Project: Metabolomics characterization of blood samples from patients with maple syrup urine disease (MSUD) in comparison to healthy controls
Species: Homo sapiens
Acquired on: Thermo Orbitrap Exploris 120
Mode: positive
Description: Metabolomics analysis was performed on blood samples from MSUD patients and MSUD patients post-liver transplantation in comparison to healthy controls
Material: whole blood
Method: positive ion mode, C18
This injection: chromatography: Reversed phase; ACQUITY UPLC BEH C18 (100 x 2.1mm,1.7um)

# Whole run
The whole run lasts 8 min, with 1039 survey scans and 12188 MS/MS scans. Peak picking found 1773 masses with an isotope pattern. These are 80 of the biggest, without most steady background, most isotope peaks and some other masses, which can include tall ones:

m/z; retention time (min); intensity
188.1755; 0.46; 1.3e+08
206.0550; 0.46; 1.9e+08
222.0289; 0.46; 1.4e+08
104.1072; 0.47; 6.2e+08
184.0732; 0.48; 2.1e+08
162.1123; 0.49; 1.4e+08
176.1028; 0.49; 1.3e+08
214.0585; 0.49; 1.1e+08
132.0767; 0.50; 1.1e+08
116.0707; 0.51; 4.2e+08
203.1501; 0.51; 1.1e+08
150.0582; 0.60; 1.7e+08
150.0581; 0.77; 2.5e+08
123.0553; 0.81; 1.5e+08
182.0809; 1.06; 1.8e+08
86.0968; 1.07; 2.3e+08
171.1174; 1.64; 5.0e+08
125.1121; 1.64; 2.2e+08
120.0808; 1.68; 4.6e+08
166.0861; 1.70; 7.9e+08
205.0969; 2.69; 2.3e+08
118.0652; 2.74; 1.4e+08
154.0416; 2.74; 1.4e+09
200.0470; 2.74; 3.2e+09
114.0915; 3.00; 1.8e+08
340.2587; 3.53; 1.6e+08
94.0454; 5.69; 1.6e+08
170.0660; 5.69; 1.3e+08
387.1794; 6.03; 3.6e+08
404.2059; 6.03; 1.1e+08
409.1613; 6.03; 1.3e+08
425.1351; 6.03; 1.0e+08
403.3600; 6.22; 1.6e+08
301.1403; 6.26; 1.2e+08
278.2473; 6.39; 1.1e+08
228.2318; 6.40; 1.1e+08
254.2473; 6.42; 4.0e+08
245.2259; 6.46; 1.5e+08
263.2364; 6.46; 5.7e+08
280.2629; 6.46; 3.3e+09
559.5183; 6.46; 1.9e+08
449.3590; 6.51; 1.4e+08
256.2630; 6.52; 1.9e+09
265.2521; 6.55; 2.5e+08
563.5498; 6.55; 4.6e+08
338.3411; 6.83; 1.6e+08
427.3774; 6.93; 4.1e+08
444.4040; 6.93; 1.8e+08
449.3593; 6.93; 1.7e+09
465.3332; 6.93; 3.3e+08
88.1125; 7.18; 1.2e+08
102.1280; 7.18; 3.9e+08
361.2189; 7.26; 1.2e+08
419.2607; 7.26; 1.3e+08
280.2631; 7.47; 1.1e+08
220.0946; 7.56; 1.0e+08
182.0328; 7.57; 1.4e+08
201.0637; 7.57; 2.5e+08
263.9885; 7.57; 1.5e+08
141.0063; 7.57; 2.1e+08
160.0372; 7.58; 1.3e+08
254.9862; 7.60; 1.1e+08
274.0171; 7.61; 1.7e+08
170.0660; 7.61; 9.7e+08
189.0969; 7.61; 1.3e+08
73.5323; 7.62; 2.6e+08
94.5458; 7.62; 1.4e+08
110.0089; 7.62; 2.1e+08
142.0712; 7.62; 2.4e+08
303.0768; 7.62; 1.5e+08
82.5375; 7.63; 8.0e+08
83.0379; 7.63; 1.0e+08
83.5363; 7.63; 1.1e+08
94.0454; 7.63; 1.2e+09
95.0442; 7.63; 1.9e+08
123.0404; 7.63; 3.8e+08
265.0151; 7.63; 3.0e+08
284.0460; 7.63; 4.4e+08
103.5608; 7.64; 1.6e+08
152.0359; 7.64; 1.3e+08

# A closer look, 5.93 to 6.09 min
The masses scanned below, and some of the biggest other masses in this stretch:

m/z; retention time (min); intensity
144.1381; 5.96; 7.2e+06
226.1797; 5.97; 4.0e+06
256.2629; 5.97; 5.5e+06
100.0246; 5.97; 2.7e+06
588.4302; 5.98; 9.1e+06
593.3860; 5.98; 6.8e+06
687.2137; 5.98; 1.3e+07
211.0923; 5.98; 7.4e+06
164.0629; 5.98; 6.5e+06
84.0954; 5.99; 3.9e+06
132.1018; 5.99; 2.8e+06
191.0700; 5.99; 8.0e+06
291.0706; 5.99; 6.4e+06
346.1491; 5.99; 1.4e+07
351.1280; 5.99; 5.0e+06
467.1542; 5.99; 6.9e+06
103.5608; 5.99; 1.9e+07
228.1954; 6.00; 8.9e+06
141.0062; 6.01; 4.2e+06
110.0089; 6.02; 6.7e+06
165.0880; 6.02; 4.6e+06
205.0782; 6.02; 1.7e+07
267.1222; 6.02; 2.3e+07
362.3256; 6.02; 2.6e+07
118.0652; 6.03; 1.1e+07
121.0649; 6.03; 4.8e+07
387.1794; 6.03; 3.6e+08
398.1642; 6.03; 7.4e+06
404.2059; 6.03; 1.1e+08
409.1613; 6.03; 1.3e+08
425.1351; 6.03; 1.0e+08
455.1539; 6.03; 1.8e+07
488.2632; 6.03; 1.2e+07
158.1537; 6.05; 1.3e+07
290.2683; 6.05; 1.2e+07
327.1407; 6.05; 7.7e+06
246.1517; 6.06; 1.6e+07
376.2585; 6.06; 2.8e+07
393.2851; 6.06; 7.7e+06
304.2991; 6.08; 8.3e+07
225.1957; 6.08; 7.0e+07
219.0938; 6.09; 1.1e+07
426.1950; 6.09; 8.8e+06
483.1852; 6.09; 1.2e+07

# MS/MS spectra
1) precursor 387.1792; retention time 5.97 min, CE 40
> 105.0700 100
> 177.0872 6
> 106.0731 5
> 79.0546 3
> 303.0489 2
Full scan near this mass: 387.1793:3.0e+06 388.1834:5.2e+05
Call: [M+H]+ of C22H26O6; best candidate, uncertain: Cc1ccc(C2OC3COC(c4ccc(C)cc4)OC3C(C(O)CO)O2)cc1. Estimated probability 0.59.
Fragment ions: 105.0700 C8H9+
Candidates for C22H26O6 [M+H]+, with the chance of each: Cc1ccc(C2OC3COC(c4ccc(C)cc4)OC3C(C(O)CO)O2)cc1, p=59% | other, p=41%

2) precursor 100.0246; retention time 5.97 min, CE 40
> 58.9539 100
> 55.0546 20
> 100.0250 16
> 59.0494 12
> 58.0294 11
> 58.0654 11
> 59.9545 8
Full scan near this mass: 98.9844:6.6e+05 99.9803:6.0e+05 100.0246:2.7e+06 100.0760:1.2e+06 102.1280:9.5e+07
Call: Unassigned. The spectrum may be mixed.

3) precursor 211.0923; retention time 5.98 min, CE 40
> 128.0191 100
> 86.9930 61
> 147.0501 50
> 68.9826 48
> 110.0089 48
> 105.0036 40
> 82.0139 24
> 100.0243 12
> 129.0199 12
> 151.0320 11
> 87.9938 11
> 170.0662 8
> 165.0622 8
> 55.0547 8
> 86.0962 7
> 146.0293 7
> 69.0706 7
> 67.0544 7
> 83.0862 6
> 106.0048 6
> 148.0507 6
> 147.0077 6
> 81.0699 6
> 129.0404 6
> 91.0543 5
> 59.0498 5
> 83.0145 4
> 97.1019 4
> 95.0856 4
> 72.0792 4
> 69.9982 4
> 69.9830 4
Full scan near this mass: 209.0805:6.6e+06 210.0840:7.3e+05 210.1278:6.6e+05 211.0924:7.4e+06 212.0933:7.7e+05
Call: By mass alone: 83.0862 C6H11+, 81.0699 C6H9+, 67.0544 C5H7+, 55.0547 C4H7+.

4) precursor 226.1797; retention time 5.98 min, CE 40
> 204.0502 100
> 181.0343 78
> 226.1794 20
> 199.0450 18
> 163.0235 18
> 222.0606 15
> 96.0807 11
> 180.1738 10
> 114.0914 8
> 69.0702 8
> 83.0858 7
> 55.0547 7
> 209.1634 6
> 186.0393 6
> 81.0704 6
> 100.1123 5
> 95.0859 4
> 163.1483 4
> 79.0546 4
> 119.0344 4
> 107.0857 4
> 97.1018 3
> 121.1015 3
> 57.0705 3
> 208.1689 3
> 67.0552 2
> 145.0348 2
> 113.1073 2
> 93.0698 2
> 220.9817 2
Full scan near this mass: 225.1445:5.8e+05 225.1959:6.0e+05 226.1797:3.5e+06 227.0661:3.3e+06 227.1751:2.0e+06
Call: Best ion formula, uncertain: C13H24NO2+. The call may need more than this one scan. Much of the strong signal is not assigned to this ion.

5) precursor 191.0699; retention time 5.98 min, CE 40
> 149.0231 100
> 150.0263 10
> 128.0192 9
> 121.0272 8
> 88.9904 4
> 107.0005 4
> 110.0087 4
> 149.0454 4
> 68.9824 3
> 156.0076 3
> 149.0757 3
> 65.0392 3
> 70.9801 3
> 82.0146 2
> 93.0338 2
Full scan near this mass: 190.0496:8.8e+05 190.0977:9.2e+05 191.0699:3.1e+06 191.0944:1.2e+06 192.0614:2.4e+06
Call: Best ion formula, uncertain: C11H11O3+. Estimated probability 0.81.
Fragment ions: 149.0231 C8H5O3+ (loss of C3H6)
Candidates for C11H12O4 [M+H-H2O]+, with the chance of each: 2-propoxycarbonylbenzoic acid, CCCOC(=O)c1ccccc1C(=O)O, p=49% | other, p=51%

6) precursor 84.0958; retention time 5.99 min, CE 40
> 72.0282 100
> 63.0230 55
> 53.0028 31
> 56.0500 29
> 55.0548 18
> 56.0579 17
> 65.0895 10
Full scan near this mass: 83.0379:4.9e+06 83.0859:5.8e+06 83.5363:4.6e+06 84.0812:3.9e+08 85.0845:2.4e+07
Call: By mass alone: 55.0548 C4H7+. The spectrum may be mixed.

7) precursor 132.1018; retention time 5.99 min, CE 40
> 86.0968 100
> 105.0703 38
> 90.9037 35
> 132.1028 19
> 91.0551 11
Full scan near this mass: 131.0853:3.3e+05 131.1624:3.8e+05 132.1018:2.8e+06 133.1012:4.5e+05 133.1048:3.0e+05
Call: C6H14NO2+; most likely C6H13NO2 as [M+H]+. No structure assigned. Estimated probability 0.80. Likely class: Carboxylic acids and derivatives.
Fragment ions: 86.0968 C5H12N+ (loss of CH2O2) | 132.1028 C6H14NO2+ precursor
Candidates for C6H13NO2 [M+H]+, with the chance of each: Leucine, CC(C)CC(N)C(=O)O, p=27% | Isoleucine, CCC(C)C(N)C(=O)O, p=4% | other, p=69%

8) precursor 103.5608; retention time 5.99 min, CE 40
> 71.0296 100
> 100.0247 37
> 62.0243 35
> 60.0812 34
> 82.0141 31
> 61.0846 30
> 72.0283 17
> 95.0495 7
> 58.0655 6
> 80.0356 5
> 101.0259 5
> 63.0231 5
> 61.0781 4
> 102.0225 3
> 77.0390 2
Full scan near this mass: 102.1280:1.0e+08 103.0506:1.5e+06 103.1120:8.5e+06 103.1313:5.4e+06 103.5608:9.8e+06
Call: No confident match or formula. The spectrum may be mixed.

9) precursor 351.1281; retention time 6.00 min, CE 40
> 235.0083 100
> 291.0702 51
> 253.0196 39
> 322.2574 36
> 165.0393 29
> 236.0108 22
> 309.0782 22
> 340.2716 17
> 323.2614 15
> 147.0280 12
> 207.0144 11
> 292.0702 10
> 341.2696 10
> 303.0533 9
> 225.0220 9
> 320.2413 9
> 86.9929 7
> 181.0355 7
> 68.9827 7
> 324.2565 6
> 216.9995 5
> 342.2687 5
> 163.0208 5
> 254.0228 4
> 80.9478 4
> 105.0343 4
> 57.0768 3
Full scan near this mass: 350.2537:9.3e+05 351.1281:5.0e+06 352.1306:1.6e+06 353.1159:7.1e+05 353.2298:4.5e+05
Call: Tentative formulas, best first: C14H23O10+ 0.36.

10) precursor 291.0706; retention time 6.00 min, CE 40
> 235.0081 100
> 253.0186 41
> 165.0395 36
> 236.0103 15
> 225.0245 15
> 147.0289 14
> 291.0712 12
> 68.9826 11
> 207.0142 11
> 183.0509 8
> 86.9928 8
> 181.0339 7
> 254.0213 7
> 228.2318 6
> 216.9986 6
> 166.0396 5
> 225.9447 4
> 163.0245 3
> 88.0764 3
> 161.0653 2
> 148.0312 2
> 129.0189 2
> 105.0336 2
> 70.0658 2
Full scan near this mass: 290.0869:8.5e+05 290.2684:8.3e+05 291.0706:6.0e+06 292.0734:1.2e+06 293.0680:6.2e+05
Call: Precursor loses C4H8 to 235.0081. By mass alone: 147.0289 C5H7O5+.

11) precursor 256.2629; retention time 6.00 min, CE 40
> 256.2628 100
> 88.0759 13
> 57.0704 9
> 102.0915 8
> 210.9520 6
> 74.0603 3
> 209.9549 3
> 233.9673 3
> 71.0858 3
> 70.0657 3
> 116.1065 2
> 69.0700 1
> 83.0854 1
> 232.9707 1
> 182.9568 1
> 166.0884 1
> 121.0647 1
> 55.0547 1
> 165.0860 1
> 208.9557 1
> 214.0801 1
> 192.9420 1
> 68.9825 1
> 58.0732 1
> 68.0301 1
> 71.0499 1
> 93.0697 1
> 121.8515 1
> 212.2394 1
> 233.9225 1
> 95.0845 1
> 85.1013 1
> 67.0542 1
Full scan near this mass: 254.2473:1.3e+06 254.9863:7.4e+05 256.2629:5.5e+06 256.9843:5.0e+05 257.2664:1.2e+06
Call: [M+H]+ of C16H33NO; probably Palmitamide, CCCCCCCCCCCCCCCC(N)=O or a near isomer. Estimated probability 0.70. Likely class: Fatty Acyls.
Fragment ions: 55.0547 C4H7+ | 57.0704 C4H9+ | 69.0700 C5H9+ | 70.0657 C4H8N+ | 71.0499 C4H7O+ | 71.0858 C5H11+ | 74.0603 C3H8NO+ | 83.0854 C6H11+ | 85.1013 C6H13+ | 88.0759 C4H10NO+ | 93.0697 C7H9+ | 102.0915 C5H12NO+ | 116.1065 C6H14NO+ | 256.2628 C16H34NO+ precursor
Candidates for C16H33NO [M+H]+, with the chance of each: Palmitamide, CCCCCCCCCCCCCCCC(N)=O, p=41% | other, p=59%

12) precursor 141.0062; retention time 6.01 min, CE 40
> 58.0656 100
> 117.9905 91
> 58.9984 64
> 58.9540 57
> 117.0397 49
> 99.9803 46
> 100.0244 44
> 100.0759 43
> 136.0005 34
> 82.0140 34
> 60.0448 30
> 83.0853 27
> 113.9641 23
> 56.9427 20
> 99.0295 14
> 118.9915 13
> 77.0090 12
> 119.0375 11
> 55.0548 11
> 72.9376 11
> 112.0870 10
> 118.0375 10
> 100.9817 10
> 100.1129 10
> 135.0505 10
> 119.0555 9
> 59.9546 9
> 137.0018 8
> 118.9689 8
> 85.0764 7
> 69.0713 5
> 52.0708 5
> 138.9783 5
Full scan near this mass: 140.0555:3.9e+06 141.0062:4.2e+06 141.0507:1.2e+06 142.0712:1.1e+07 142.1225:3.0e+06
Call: Likely magnesium adduct ion: MgC4H6N2Cl+. Estimated probability 0.73.

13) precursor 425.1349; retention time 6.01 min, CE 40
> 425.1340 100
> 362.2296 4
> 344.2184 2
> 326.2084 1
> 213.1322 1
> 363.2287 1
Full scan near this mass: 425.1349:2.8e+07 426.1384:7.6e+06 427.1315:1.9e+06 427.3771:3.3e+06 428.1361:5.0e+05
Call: Appears at about the same time as scan 1, and the two masses fit one molecule, C22H26O6, as [M+H]+ there and [M+K]+ here. So this ion is probably C22H26KO6+.

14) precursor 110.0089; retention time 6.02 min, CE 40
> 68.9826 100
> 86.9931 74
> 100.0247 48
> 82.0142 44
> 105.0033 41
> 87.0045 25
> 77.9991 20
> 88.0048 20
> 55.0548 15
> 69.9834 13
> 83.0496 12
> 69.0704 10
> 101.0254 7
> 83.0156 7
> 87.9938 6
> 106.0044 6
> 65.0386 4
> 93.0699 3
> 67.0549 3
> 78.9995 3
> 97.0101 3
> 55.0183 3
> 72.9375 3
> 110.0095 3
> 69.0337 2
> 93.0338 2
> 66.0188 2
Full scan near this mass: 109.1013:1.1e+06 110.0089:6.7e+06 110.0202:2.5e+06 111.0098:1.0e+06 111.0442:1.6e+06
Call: Likely magnesium adduct ion: MgC3H4NO2+. Estimated probability 0.96.

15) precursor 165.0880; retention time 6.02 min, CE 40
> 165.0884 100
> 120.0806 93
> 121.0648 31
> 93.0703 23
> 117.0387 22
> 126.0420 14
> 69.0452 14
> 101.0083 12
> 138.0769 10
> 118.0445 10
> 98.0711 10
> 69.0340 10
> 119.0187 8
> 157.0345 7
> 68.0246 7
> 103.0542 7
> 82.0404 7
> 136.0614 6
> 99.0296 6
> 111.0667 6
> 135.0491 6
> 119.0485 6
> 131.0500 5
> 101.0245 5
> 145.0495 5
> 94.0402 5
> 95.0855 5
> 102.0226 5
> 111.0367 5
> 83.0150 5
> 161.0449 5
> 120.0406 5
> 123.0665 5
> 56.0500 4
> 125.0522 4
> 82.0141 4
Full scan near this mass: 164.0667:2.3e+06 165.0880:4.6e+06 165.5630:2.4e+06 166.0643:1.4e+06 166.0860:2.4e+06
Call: Best ion formula, uncertain: C6H9N6+. The call may need more than this one scan. Much of the strong signal is not assigned to this ion.

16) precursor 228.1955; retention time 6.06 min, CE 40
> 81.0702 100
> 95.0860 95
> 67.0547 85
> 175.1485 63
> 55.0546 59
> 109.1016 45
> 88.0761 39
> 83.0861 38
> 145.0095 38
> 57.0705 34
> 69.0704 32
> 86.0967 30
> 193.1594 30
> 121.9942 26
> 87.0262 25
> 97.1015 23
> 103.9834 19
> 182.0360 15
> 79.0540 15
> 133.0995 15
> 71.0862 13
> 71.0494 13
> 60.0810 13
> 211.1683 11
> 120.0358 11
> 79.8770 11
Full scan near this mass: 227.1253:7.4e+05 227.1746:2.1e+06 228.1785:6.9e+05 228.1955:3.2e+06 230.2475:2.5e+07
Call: C13H26NO2+; most likely C13H25NO2 as [M+H]+. No structure assigned. Estimated probability 0.81.
Fragment ions: 55.0546 C4H7+ | 57.0705 C4H9+ | 60.0810 C3H10N+ | 67.0547 C5H7+ | 69.0704 C5H9+ | 71.0494 C4H7O+ | 71.0862 C5H11+ | 79.0540 C6H7+ | 81.0702 C6H9+ | 83.0861 C6H11+ | 86.0967 C5H12N+ | 88.0761 C4H10NO+ | 95.0860 C7H11+ | 97.1015 C7H13+ | 109.1016 C8H13+ | 175.1485 C13H19+ (loss of 2 H2O + NH3) | 193.1594 C13H21O+ (loss of H2O + NH3)

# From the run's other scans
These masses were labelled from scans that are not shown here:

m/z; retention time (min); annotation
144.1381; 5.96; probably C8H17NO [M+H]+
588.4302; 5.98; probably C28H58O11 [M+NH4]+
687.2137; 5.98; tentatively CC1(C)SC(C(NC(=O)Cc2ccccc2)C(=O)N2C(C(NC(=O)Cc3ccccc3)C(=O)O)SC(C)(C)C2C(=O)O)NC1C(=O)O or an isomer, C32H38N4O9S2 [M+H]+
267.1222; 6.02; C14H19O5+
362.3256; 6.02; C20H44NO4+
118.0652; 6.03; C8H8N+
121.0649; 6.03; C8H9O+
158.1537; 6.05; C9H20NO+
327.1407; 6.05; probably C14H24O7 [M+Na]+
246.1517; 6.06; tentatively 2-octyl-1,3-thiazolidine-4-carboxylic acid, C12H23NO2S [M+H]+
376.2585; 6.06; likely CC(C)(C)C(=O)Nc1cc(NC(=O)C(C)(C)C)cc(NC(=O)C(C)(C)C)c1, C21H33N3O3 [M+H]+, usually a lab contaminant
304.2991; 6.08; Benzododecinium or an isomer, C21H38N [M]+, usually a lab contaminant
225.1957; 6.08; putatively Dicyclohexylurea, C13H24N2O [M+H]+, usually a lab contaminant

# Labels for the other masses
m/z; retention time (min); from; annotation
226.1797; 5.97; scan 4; tentatively C13H24NO2+ (the spectrum may be mixed)
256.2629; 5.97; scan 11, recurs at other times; likely Palmitamide or an isomer, C16H33NO [M+H]+, usually a lab contaminant (perhaps background, or a peak's tail)
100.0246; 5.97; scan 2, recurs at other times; unlabelled (perhaps background, or a peak's tail)
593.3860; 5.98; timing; probably [M+Na]+ of the molecule that gives 588.4302 (C28H58O11)
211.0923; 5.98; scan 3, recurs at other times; unlabelled (perhaps background, or a peak's tail)
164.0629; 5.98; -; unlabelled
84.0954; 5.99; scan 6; unlabelled
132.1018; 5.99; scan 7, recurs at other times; probably C6H13NO2 [M+H]+ (perhaps background, or a peak's tail)
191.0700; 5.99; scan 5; tentatively C11H11O3+
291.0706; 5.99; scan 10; unlabelled
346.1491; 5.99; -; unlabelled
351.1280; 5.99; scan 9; unlabelled
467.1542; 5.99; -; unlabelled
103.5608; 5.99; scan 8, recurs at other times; unlabelled (perhaps background, or a peak's tail)
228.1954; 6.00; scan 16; probably C13H25NO2 [M+H]+
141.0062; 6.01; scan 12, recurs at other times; probably a magnesium adduct ion (perhaps background, or a peak's tail)
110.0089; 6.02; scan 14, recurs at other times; probably a magnesium adduct ion (perhaps background, or a peak's tail)
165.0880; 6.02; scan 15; tentatively C6H9N6+ (the spectrum may be mixed)
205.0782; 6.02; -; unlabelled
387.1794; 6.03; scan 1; tentatively Cc1ccc(C2OC3COC(c4ccc(C)cc4)OC3C(C(O)CO)O2)cc1, C22H26O6 [M+H]+
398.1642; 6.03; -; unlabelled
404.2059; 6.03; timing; probably [M+NH4]+ of the molecule that gives 387.1794 (C22H26O6)
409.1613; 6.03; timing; probably [M+Na]+ of the molecule that gives 387.1794 (C22H26O6)
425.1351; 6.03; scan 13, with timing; probably [M+K]+ of the molecule that gives 387.1794 (C22H26O6)
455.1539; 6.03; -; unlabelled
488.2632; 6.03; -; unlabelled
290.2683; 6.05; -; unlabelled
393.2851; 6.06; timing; probably [M+NH4]+ of the molecule that gives 376.2585 (C21H33N3O3), usually a lab contaminant
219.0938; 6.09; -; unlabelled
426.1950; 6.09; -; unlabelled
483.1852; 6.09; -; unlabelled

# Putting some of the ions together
- At 5.98 min, 2 masses probably come from one molecule, C28H58O11: 588.4302 [M+NH4]+ and 593.3860 [M+Na]+.
- At 6.03 min, 4 masses probably come from one molecule, tentatively Cc1ccc(C2OC3COC(c4ccc(C)cc4)OC3C(C(O)CO)O2)cc1 (C22H26O6): 387.1794 [M+H]+, 409.1613 [M+Na]+, 404.2059 [M+NH4]+ and 425.1351 [M+K]+.
- At 6.06 min, 2 masses probably come from one molecule, likely CC(C)(C)C(=O)Nc1cc(NC(=O)C(C)(C)C)cc(NC(=O)C(C)(C)C)c1 (C21H33N3O3), usually a lab contaminant: 376.2585 [M+H]+ and 393.2851 [M+NH4]+.